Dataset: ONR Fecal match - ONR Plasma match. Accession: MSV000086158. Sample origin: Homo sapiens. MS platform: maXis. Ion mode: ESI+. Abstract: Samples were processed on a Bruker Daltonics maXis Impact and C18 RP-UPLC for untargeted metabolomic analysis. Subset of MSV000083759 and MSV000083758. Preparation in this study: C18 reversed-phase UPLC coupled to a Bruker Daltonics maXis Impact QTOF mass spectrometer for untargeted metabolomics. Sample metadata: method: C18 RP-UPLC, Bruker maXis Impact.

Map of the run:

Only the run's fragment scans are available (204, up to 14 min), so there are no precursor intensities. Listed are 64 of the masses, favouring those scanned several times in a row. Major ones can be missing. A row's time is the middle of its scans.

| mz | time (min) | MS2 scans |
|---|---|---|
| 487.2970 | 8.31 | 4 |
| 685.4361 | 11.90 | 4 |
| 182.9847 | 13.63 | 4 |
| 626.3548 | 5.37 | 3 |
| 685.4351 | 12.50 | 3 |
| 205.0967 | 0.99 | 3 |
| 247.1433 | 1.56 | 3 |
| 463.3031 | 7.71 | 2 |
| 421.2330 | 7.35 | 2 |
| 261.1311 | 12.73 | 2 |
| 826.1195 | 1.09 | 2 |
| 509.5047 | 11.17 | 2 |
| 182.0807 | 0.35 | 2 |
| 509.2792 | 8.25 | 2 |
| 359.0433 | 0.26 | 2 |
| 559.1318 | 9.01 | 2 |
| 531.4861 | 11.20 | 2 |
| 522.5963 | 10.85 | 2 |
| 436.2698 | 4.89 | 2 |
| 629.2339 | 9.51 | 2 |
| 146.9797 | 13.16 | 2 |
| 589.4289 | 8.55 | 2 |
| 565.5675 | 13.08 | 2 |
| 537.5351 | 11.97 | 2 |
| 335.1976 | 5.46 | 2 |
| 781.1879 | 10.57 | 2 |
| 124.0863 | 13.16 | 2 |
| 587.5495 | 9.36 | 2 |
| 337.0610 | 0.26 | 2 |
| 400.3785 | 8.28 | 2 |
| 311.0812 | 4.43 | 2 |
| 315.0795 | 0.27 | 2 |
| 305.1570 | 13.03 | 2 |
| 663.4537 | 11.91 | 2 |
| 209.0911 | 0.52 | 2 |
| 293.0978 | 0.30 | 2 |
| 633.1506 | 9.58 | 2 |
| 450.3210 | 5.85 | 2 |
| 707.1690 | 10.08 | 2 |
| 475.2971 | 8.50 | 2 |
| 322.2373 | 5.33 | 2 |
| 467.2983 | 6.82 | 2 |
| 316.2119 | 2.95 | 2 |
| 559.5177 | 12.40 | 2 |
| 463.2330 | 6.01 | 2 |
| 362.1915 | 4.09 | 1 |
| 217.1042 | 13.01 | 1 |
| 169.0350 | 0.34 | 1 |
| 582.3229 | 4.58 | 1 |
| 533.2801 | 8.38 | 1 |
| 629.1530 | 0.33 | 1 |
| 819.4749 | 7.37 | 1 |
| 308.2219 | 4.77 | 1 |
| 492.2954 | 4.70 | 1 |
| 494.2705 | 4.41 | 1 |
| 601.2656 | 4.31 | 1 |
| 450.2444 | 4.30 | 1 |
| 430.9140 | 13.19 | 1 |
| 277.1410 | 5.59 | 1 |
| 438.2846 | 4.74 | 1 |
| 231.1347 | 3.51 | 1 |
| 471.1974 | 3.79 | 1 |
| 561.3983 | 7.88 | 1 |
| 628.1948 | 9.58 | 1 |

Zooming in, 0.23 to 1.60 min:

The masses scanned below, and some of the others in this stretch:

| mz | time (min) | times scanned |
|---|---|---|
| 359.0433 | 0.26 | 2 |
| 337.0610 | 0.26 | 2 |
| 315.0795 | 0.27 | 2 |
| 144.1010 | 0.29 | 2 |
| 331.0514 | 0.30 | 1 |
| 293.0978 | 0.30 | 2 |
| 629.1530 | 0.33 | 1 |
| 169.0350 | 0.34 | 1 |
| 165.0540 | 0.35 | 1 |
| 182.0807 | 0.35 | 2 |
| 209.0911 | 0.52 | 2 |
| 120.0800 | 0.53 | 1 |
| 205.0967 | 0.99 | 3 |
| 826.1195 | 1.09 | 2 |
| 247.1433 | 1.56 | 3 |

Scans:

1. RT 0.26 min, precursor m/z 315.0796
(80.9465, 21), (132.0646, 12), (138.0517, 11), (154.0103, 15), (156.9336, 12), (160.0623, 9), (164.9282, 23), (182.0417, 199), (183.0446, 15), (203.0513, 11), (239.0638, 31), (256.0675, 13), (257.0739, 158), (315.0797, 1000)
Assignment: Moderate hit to EDTA, O=C(O)CN(CCN(CC(=O)O)CC(=O)O)CC(=O)O; C10H16N2O8 as [M+Na]+. The formula is firmer than the structure. Compound class: Organic acids and derivatives / Carboxylic acids and derivatives.

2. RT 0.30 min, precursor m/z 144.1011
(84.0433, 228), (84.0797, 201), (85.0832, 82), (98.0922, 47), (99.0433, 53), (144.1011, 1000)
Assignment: Ion formula C7H14NO2+; adduct and structure open.

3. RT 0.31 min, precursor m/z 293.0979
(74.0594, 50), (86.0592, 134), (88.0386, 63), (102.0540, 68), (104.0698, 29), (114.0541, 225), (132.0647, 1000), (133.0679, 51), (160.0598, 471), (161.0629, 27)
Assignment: Appears at about the same time as scan 1, and the two masses fit one molecule, C10H16N2O8, as [M+Na]+ there and [M+H]+ here. Putatively EDTA (C10H16N2O8, [M+H]+): O=C(O)CN(CCN(CC(=O)O)CC(=O)O)CC(=O)O. Compound class: Carboxylic acids and derivatives.

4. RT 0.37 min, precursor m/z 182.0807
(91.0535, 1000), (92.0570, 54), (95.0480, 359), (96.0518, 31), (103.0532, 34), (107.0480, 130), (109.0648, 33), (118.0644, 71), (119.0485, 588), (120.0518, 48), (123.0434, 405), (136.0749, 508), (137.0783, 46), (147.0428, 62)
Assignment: [M+H]+, C9H11NO3, NC(Cc1ccc(O)cc1)C(=O)O, Tyrosine [level 2]

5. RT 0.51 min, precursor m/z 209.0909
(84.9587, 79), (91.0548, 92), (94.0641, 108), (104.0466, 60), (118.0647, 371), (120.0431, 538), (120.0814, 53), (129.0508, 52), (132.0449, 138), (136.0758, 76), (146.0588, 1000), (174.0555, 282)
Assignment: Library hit: Kynurenine; C10H12N2O3; [M+H]+; Nc1ccccc1C(=O)CC(N)C(=O)O.

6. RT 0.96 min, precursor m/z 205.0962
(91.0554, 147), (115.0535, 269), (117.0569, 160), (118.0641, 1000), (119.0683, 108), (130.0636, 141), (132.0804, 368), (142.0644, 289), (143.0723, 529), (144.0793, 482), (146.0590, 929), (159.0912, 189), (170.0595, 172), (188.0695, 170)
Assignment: Putatively Tryptophan (C11H12N2O2, [M+H]+): NC(Cc1c[nH]c2ccccc12)C(=O)O

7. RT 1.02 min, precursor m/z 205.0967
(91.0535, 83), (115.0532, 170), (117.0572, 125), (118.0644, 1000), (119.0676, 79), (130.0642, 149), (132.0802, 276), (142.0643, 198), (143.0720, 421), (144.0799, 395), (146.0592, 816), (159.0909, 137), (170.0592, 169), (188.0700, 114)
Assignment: Putatively Tryptophan (C11H12N2O2, [M+H]+): NC(Cc1c[nH]c2ccccc12)C(=O)O

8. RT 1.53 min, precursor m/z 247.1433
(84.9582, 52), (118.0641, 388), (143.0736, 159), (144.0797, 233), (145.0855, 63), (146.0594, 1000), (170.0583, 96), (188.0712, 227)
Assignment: Ion formula C14H19N2O2+; adduct and structure open. Likely class: Carboxylic acids and derivatives.

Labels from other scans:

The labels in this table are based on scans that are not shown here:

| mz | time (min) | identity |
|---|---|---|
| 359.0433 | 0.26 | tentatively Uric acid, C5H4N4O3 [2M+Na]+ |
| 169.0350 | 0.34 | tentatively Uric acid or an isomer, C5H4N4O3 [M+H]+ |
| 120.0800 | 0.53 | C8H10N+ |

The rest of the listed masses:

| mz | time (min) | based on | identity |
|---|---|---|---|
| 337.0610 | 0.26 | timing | probably [M+2Na-H]+ of the molecule that gives 293.0978 (putatively EDTA), usually a lab contaminant |
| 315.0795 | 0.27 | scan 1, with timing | probably [M+Na]+ of the molecule that gives 293.0978 (putatively EDTA), usually a lab contaminant |
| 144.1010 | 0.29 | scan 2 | C7H14NO2+ |
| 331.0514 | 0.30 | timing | probably [M+K]+ of the molecule that gives 293.0978 (putatively EDTA), usually a lab contaminant |
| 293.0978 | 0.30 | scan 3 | putatively EDTA, C10H16N2O8 [M+H]+, usually a lab contaminant |
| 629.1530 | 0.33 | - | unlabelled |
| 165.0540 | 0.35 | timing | probably [M+H-NH3]+ of the molecule that gives 182.0807 (putatively Tyrosine) |
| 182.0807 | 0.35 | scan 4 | putatively Tyrosine, C9H11NO3 [M+H]+ |
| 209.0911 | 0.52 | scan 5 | putatively Kynurenine, C10H12N2O3 [M+H]+ |
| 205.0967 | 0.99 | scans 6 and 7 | putatively Tryptophan, C11H12N2O2 [M+H]+ |
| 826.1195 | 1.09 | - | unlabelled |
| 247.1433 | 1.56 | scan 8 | C14H19N2O2+ |

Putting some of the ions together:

- At 0.30 min, 4 masses probably come from one molecule, putatively EDTA (C10H16N2O8), usually a lab contaminant: 293.0978 [M+H]+, 315.0795 [M+Na]+, 331.0514 [M+K]+ and 337.0610 [M+2Na-H]+.
- At 0.35 min, 2 masses probably come from one molecule, putatively Tyrosine (C9H11NO3): 182.0807 [M+H]+ and 165.0540 [M+H-NH3]+.